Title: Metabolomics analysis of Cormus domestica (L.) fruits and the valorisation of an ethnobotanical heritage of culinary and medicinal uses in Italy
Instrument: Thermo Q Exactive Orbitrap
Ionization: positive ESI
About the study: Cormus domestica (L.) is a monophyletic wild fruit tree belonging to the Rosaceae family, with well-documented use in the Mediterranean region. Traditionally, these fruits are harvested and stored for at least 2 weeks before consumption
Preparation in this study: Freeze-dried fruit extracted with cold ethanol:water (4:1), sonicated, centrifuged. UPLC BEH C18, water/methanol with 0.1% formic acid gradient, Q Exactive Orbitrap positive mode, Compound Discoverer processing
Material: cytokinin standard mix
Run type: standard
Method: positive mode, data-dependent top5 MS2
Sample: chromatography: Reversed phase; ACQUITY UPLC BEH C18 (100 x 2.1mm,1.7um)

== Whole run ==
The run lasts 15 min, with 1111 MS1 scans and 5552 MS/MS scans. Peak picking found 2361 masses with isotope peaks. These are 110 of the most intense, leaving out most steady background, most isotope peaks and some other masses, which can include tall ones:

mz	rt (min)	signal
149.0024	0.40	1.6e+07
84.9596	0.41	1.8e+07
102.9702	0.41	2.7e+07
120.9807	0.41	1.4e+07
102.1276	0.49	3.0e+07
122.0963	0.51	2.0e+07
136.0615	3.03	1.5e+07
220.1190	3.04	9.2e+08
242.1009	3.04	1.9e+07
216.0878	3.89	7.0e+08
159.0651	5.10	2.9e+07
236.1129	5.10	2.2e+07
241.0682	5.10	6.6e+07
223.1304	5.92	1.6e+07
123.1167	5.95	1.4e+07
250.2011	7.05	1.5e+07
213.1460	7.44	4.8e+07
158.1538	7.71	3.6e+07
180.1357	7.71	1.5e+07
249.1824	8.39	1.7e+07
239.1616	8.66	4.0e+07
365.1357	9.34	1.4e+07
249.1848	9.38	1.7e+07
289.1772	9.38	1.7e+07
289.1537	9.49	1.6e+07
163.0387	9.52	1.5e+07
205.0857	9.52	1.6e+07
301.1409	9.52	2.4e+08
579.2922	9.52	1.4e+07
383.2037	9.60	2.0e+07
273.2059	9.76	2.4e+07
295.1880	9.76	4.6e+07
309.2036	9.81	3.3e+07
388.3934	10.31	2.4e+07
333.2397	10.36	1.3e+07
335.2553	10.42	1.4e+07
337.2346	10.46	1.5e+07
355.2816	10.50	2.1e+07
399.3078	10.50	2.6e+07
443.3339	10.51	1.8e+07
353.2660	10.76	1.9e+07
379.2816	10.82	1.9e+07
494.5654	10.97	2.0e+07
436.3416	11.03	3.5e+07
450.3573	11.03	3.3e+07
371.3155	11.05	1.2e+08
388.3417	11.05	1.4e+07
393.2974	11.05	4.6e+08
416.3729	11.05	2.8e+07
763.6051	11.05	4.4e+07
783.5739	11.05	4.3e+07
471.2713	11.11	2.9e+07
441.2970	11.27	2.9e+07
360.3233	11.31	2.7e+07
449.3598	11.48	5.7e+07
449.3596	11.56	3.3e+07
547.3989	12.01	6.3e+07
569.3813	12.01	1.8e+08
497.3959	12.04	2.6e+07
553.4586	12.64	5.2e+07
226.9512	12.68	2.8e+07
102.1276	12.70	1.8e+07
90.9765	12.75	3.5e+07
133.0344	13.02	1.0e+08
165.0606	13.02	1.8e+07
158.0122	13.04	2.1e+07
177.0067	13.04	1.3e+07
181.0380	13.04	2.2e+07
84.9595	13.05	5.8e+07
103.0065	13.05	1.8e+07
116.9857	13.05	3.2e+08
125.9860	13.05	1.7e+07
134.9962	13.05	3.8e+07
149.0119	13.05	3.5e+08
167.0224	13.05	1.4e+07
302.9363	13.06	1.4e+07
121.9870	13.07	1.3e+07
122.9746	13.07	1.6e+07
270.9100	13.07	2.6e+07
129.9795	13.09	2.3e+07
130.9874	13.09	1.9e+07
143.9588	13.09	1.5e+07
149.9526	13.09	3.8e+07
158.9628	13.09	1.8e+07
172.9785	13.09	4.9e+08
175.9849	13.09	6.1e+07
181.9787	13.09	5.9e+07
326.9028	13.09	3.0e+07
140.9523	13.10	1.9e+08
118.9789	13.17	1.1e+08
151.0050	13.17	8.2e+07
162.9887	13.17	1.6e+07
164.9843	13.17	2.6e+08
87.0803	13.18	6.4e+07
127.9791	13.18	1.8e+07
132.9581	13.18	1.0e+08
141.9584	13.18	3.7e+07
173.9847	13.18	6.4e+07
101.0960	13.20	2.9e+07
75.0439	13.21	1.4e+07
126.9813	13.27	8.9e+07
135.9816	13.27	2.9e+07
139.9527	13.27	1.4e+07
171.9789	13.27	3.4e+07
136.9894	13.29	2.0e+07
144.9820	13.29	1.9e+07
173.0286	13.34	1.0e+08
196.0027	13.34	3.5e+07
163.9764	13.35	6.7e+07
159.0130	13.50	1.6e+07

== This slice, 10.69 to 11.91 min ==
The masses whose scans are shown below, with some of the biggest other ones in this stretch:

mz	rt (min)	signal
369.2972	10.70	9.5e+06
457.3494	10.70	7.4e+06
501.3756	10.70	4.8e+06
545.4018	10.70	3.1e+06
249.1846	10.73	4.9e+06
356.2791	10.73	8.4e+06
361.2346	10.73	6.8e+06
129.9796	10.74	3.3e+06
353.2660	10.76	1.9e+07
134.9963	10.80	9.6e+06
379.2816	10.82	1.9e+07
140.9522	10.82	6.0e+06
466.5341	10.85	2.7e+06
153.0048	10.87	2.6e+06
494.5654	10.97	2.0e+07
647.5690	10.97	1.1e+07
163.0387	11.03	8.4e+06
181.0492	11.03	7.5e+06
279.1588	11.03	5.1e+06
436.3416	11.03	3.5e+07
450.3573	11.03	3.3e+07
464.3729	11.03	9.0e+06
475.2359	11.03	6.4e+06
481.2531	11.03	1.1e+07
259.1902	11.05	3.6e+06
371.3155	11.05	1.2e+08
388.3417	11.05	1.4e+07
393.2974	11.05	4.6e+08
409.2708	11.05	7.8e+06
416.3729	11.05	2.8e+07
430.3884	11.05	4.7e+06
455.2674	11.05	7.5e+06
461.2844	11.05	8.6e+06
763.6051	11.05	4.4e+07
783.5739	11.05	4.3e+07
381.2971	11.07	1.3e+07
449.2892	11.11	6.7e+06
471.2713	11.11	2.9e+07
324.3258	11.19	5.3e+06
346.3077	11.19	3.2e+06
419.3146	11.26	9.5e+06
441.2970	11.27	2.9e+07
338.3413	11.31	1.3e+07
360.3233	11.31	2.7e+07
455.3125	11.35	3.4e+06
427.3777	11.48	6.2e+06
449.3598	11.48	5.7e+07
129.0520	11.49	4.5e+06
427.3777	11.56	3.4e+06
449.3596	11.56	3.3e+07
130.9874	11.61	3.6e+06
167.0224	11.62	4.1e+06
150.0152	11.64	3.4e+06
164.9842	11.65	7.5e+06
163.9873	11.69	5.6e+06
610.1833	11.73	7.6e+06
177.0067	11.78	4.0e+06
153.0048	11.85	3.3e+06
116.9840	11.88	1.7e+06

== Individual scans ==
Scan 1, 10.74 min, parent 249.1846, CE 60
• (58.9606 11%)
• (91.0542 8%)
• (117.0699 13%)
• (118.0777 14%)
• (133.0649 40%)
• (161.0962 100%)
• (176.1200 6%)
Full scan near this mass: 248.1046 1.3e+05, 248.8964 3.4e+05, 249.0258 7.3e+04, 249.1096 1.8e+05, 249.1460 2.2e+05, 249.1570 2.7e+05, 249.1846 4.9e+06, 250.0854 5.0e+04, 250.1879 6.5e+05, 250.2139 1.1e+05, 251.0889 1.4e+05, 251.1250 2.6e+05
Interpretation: Composition C16H25O2+; not identified further. Estimated probability 0.98. Likely class: Organooxygen compounds. Possibly formed in the source.
Fragment ions:
  91.0542 C7H7+
  117.0699 C9H9+
  118.0777 C9H10+•
  133.0649 C9H9O+
  161.0962 C11H13O+ (loss of C5H12O)

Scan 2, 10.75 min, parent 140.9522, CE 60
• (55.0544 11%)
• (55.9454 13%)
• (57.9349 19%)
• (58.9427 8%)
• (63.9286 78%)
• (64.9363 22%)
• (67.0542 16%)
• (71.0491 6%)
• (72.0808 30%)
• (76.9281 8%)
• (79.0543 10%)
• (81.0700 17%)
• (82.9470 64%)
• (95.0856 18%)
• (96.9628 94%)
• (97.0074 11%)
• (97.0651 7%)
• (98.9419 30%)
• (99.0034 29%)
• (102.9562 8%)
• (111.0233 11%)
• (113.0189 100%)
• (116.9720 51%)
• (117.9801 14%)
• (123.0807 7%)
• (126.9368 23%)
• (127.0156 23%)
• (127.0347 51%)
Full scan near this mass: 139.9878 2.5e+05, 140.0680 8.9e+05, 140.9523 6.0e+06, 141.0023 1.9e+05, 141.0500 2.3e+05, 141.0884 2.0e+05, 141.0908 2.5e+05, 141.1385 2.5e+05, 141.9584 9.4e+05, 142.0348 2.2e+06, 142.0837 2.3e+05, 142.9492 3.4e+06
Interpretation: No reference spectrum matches. No confident formula. Losses from the precursor: C2H2O to 98.9419, CO2 to 96.9628.

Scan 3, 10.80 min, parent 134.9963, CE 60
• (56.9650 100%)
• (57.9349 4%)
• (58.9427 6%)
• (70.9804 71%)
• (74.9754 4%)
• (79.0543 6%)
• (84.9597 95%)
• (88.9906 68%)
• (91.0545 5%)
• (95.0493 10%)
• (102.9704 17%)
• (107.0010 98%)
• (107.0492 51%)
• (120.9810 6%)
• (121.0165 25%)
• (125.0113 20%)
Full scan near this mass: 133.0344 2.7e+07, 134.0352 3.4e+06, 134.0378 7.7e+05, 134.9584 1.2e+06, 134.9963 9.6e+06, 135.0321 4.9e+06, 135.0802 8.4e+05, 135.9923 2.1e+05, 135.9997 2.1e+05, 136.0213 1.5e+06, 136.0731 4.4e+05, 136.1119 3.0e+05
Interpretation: Probably not a sample metabolite as such: calcium adduct ion, CaC2H7O4+. Estimated probability 0.78.

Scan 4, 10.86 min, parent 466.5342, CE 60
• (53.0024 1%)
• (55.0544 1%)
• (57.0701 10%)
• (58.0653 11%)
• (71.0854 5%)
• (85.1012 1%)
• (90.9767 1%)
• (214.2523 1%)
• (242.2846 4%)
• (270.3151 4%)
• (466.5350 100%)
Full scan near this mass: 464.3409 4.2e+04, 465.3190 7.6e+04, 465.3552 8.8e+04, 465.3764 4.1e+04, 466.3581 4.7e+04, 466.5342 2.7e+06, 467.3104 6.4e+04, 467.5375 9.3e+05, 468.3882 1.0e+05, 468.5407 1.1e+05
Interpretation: Composition C32H68N+; not identified further. Estimated probability 0.99. Likely class: Organonitrogen compounds.
Fragment ions:
  55.0544 C4H7+
  57.0701 C4H9+
  58.0653 C3H8N+
  71.0854 C5H11+
  85.1012 C6H13+
  214.2523 C14H32N+
  242.2846 C16H36N+
  270.3151 C18H40N+
  466.5350 C32H68N+ (precursor)

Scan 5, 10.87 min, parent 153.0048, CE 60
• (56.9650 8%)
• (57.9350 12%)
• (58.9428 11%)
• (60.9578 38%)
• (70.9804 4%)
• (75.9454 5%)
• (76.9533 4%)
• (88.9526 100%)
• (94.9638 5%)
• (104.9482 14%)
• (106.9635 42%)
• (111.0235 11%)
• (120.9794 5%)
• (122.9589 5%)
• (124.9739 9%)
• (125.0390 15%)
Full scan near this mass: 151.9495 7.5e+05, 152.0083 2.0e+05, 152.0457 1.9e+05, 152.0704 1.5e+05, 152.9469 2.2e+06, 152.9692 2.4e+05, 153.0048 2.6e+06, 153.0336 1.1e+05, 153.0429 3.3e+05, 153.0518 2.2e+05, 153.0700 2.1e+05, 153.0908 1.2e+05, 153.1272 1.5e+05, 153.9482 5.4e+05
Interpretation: Likely inorganic or metal-containing ion. Estimated probability 0.80. The spectrum may be mixed.

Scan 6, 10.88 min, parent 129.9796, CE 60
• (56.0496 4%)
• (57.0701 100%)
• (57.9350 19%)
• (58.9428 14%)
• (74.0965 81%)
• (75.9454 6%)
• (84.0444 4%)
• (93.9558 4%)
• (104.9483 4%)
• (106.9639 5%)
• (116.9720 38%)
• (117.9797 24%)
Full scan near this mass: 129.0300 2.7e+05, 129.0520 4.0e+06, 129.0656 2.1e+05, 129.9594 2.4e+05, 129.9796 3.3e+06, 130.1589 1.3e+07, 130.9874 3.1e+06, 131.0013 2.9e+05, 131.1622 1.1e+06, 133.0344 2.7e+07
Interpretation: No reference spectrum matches. No confident formula. The spectrum may be mixed.

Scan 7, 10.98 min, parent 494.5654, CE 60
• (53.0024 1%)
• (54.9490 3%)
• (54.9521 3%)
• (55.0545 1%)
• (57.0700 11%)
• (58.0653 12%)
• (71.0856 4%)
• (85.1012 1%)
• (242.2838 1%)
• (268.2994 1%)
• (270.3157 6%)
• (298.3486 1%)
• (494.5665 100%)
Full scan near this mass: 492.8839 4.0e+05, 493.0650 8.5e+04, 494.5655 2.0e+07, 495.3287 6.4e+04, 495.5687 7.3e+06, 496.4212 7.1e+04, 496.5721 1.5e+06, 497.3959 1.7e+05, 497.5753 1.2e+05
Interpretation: Composition C34H72N+; not identified further. Estimated probability 1.00. Likely class: Organonitrogen compounds.
Fragment ions:
  55.0545 C4H7+
  57.0700 C4H9+
  58.0653 C3H8N+
  71.0856 C5H11+
  85.1012 C6H13+
  242.2838 C16H36N+
  268.2994 C18H38N+
  270.3157 C18H40N+
  494.5665 C34H72N+ (precursor)

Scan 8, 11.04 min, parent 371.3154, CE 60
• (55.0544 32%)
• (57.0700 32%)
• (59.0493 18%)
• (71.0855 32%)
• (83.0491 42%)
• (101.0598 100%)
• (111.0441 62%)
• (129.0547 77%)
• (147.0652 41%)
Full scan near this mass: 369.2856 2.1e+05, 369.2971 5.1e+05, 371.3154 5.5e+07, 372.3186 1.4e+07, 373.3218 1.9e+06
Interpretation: C22H42O4, seen as [M+H]+. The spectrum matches Di(2-ethylhexyl) adipate, O=C(CCCCC(=O)OCC(CC)CCCC)OCC(CC)CCCC (MSI level 2). Class: Lipids and lipid-like molecules / Fatty Acyls.
Fragment ions:
  55.0544 C4H7+
  57.0700 C4H9+ (piece *CCCC)
  71.0855 C5H11+
  83.0491 C5H7O+
  101.0598 C5H9O2+
  111.0441 C6H7O2+
  129.0547 C6H9O3+
  147.0652 C6H11O4+

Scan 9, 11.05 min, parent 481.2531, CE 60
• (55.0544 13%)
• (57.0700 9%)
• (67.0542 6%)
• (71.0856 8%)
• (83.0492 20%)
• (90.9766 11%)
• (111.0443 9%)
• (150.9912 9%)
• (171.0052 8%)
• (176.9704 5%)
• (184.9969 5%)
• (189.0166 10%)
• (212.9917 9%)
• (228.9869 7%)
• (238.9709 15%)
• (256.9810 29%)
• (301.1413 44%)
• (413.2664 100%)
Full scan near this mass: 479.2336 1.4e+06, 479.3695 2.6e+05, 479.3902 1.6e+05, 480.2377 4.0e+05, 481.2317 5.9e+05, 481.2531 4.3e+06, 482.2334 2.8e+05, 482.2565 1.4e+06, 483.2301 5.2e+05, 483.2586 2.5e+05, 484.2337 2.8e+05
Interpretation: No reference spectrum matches. No confident formula.

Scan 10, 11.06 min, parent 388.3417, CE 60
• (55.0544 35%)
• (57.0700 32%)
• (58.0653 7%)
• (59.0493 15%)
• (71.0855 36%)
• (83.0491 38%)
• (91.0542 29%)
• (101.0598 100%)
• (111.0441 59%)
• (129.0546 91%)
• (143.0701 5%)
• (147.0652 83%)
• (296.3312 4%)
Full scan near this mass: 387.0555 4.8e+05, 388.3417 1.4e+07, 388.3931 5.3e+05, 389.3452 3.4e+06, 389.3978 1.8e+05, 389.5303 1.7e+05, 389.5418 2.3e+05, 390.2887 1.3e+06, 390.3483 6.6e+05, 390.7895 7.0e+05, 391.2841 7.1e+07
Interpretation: Comes out with scan 8, and together they fit one molecule, C22H42O4, as [M+H]+ there and [M+NH4]+ here. The ion is then C22H46NO4+.
Fragment ions:
  55.0544 C4H7+
  57.0700 C4H9+
  59.0493 C3H7O+
  71.0855 C5H11+
  83.0491 C5H7O+
  91.0542 C7H7+
  101.0598 C5H9O2+
  111.0441 C6H7O2+
  129.0546 C6H9O3+
  143.0701 C7H11O3+
  147.0652 C6H11O4+
  296.3312 C20H42N+ (loss of C2H4O4)

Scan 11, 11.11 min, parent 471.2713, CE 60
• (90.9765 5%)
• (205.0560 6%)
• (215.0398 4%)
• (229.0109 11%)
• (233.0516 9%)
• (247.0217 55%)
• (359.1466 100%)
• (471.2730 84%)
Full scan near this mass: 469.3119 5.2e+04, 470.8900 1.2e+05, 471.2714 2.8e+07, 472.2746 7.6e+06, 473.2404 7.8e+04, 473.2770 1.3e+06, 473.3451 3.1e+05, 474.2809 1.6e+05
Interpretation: Likely formula C26H40O6 ([M+Na]+, ion C26H40NaO6+). Estimated probability 0.99.
Fragment ions:
  229.0109 C10H6NaO5+
  247.0217 C10H8NaO6+
  359.1466 C18H24NaO6+
  471.2730 C26H40NaO6+ (precursor)

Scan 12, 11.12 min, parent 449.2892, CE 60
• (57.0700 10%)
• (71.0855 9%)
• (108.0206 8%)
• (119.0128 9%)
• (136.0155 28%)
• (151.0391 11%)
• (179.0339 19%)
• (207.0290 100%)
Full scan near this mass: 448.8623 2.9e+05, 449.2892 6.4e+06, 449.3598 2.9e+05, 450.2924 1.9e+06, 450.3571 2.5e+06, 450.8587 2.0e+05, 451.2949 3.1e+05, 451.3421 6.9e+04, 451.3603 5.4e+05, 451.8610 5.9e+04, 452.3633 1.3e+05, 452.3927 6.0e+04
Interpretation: Appears at about the same time as scan 11, and the two masses fit one molecule, C26H40O6, as [M+Na]+ there and [M+H]+ here. So this ion is probably C26H41O6+.
Fragment ions:
  57.0700 C4H9+
  71.0855 C5H11+
  136.0155 C7H4O3+•
  151.0391 C8H7O3+
  179.0339 C9H7O4+
  207.0290 C10H7O5+
Ranked candidates for C26H40O6 [M+H]+:
  CCCCCCCCOC(=O)c1ccc(C(=O)OC)cc1C(=O)OCCCCCCCC (in silico) 6%
  CCCCC(CC)COC(=O)c1ccc(C(=O)OC)cc1C(=O)OCC(CC)CCCC (in silico) 5%
  not listed 89%

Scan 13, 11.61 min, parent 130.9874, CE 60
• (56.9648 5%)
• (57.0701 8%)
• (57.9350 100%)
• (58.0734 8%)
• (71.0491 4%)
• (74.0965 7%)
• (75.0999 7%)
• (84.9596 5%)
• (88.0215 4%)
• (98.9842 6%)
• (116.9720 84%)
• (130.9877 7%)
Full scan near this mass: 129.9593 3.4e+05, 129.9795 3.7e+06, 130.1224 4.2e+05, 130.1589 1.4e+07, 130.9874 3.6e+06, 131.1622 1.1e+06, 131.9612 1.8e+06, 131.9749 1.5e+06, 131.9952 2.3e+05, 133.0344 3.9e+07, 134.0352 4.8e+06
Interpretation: Likely inorganic or metal-containing ion. Estimated probability 0.80.

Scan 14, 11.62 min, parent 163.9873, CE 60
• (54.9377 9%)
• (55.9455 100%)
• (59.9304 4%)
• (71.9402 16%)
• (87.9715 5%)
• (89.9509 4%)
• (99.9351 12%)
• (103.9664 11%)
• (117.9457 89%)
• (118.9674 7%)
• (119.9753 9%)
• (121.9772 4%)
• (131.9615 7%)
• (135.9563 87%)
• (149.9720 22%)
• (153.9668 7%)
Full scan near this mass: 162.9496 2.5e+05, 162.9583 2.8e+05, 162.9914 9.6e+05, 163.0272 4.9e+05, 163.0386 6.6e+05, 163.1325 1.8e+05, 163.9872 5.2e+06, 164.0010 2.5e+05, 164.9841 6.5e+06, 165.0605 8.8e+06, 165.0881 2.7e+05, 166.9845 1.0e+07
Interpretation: Likely inorganic or metal-containing ion. Estimated probability 0.80.

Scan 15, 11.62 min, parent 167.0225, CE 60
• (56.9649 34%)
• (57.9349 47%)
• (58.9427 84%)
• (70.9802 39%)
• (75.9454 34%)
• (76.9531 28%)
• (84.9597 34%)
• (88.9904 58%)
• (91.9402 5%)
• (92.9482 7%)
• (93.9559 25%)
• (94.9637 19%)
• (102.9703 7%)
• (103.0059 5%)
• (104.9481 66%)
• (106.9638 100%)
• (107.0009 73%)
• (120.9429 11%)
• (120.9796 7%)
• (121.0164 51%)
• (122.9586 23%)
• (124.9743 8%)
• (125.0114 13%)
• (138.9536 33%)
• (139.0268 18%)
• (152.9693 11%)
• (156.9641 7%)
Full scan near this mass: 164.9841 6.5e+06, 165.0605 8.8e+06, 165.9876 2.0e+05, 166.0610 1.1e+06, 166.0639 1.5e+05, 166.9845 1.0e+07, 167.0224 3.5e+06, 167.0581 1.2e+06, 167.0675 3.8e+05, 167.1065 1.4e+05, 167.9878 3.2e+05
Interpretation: Likely inorganic or metal-containing ion. Estimated probability 0.80. The spectrum may be mixed.

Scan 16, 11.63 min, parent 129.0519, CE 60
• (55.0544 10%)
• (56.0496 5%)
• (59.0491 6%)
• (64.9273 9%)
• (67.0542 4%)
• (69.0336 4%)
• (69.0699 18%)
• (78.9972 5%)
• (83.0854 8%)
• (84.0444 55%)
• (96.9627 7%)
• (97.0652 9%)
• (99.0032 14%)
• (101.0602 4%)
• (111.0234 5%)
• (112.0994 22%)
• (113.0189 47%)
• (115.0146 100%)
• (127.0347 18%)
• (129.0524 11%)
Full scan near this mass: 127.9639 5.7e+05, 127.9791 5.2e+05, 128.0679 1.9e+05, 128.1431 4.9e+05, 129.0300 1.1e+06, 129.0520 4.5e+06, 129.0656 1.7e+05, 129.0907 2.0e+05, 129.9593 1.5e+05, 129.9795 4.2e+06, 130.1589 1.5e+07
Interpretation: Tentative composition C4H10NaO3+. A better scan would help confirm this. Some main peaks are unassigned, so the spectrum may be mixed.

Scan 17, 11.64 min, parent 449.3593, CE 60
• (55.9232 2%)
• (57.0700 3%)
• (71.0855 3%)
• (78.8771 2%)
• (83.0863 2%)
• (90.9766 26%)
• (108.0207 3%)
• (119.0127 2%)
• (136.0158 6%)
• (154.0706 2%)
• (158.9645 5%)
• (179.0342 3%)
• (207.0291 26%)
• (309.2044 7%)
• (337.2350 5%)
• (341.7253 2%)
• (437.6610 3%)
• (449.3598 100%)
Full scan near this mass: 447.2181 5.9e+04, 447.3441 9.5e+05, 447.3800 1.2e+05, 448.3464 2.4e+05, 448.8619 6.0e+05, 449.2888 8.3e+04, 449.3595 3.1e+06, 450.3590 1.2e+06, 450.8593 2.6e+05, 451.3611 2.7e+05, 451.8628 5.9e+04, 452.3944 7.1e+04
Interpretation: Tentative composition C26H50NaO4+. A better scan would help confirm this.

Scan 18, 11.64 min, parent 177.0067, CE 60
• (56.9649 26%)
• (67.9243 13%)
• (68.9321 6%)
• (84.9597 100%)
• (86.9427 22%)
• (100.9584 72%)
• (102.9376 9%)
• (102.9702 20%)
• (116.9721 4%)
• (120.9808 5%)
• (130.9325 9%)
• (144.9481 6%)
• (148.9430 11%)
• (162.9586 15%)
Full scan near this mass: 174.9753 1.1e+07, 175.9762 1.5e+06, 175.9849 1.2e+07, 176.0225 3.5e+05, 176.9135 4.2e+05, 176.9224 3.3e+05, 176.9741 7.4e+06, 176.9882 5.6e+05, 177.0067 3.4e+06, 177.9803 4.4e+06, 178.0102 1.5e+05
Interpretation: Likely inorganic or metal-containing ion. Estimated probability 0.80. The spectrum may be mixed.

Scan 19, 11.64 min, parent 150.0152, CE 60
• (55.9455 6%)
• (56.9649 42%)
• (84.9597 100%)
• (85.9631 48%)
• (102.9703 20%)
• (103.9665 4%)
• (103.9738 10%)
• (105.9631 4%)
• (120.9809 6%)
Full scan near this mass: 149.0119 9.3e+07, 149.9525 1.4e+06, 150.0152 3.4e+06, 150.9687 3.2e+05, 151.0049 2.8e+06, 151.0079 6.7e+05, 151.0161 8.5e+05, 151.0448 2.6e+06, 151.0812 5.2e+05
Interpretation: Likely inorganic or metal-containing ion. Estimated probability 0.80.

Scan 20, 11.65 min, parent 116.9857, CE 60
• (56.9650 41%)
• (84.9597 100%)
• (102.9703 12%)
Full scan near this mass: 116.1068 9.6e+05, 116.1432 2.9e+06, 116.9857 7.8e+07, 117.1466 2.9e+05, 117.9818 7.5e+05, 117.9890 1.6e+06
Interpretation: Likely inorganic or metal-containing ion. Estimated probability 0.80.

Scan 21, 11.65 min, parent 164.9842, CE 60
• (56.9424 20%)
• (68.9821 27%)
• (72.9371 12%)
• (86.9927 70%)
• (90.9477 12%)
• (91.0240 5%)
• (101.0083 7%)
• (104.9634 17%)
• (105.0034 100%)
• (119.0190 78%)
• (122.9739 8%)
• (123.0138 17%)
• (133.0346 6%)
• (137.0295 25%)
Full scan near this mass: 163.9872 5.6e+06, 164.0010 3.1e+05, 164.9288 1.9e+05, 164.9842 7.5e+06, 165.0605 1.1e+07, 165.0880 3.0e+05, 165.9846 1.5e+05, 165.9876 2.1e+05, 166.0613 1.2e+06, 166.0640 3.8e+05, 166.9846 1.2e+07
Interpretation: Likely inorganic or metal-containing ion. Estimated probability 0.80. The spectrum may be mixed.

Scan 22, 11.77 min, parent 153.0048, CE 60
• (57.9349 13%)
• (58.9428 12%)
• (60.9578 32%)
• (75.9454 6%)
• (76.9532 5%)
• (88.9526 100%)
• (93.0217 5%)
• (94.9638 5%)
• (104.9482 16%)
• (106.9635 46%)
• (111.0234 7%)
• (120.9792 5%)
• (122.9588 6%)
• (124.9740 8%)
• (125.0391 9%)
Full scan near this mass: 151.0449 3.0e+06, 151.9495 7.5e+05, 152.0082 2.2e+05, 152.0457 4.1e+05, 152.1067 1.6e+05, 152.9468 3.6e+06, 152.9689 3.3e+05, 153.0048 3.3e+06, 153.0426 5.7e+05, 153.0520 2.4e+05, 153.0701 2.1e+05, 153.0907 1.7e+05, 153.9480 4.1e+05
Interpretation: Likely inorganic or metal-containing ion. Estimated probability 0.80. The spectrum may be mixed.

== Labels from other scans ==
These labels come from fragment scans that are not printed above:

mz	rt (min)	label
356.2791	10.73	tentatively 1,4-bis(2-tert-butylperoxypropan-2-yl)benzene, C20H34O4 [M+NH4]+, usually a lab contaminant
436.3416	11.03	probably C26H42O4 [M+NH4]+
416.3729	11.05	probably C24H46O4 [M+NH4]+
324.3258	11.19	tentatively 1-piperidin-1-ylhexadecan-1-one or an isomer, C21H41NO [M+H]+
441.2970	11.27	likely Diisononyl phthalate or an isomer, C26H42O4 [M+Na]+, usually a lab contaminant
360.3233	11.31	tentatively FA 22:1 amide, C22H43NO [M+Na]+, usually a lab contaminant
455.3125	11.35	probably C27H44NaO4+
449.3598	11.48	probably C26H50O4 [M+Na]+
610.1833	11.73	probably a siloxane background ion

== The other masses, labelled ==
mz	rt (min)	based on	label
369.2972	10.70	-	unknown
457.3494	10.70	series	likely an ethoxylated polymer, one of a series with steps of C2H4O
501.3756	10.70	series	likely an ethoxylated polymer, one of a series with steps of C2H4O
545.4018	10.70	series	likely an ethoxylated polymer, one of a series with steps of C2H4O
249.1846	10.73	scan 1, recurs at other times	C16H25O2+ (perhaps background, or a peak's tail)
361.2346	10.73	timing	probably [M+Na]+ of the molecule that gives 356.2791 (C20H34O4), usually a lab contaminant
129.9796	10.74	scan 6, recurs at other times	unknown (perhaps background, or a peak's tail)
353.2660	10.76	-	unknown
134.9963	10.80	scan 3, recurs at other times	probably a calcium adduct ion (perhaps background, or a peak's tail)
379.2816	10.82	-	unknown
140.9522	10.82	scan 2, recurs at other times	unknown (perhaps background, or a peak's tail)
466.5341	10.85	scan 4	C32H68N+
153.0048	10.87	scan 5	probably an inorganic or metal-containing ion
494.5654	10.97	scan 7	C34H72N+
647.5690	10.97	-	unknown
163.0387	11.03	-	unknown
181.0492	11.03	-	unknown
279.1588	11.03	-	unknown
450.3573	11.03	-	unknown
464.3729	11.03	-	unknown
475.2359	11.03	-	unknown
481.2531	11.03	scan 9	unknown
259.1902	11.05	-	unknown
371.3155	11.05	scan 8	putatively Di(2-ethylhexyl) adipate, C22H42O4 [M+H]+, usually a lab contaminant
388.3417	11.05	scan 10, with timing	probably [M+NH4]+ of the molecule that gives 371.3155 (putatively Di(2-ethylhexyl) adipate), usually a lab contaminant
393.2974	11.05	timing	probably [M+Na]+ of the molecule that gives 371.3155 (putatively Di(2-ethylhexyl) adipate), usually a lab contaminant
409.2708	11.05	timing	probably [M+K]+ of the molecule that gives 371.3155 (putatively Di(2-ethylhexyl) adipate), usually a lab contaminant
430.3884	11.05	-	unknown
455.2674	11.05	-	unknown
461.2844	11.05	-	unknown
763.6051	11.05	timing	probably [2M+Na]+ of the molecule that gives 371.3155 (putatively Di(2-ethylhexyl) adipate), usually a lab contaminant
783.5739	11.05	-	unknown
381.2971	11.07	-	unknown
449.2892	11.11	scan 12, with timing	probably [M+H]+ of the molecule that gives 471.2713 (C26H40O6)
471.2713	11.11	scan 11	probably C26H40O6 [M+Na]+
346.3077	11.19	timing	probably [M+Na]+ of the molecule that gives 324.3258 (tentatively 1-piperidin-1-ylhexadecan-1-one or an isomer)
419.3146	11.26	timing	probably [M+H]+ of the molecule that gives 441.2970 (likely Diisononyl phthalate or an isomer), usually a lab contaminant
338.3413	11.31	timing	probably [M+H]+ of the molecule that gives 360.3233 (tentatively FA 22:1 amide), usually a lab contaminant
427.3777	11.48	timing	probably [M+H]+ of the molecule that gives 449.3598 (C26H50O4)
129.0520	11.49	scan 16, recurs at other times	tentatively C4H10NaO3+ (the spectrum may be mixed) (perhaps background, or a peak's tail)
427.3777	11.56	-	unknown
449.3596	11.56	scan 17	tentatively C26H50NaO4+
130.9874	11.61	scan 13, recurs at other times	probably an inorganic or metal-containing ion (perhaps background, or a peak's tail)
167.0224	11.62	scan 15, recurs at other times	probably an inorganic or metal-containing ion (perhaps background, or a peak's tail)
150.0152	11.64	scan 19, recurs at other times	probably an inorganic or metal-containing ion (perhaps background, or a peak's tail)
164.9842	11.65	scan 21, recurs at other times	probably an inorganic or metal-containing ion (perhaps background, or a peak's tail)
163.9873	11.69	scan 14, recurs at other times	probably an inorganic or metal-containing ion (perhaps background, or a peak's tail)
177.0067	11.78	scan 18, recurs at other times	probably an inorganic or metal-containing ion (perhaps background, or a peak's tail)
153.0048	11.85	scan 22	probably an inorganic or metal-containing ion
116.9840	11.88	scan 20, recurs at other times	probably an inorganic or metal-containing ion (perhaps background, or a peak's tail)

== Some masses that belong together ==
- At 10.73 min, 2 masses probably come from one molecule, tentatively 1,4-bis(2-tert-butylperoxypropan-2-yl)benzene (C20H34O4), usually a lab contaminant: 356.2791 [M+NH4]+ and 361.2346 [M+Na]+.
- At 11.05 min, 5 masses probably come from one molecule, putatively Di(2-ethylhexyl) adipate (C22H42O4), usually a lab contaminant: 371.3155 [M+H]+, 393.2974 [M+Na]+, 388.3417 [M+NH4]+, 409.2708 [M+K]+ and 763.6051 [2M+Na]+.
- At 11.11 min, 2 masses probably come from one molecule, C26H40O6: 471.2713 [M+Na]+ and 449.2892 [M+H]+.
- At 11.19 min, 2 masses probably come from one molecule, tentatively 1-piperidin-1-ylhexadecan-1-one or an isomer (C21H41NO): 324.3258 [M+H]+ and 346.3077 [M+Na]+.
- At 11.27 min, 2 masses probably come from one molecule, likely Diisononyl phthalate or an isomer (C26H42O4), usually a lab contaminant: 441.2970 [M+Na]+ and 419.3146 [M+H]+.
- At 11.31 min, 2 masses probably come from one molecule, tentatively FA 22:1 amide (C22H43NO), usually a lab contaminant: 360.3233 [M+Na]+ and 338.3413 [M+H]+.
- At 11.48 min, 2 masses probably come from one molecule, C26H50O4: 449.3598 [M+Na]+ and 427.3777 [M+H]+.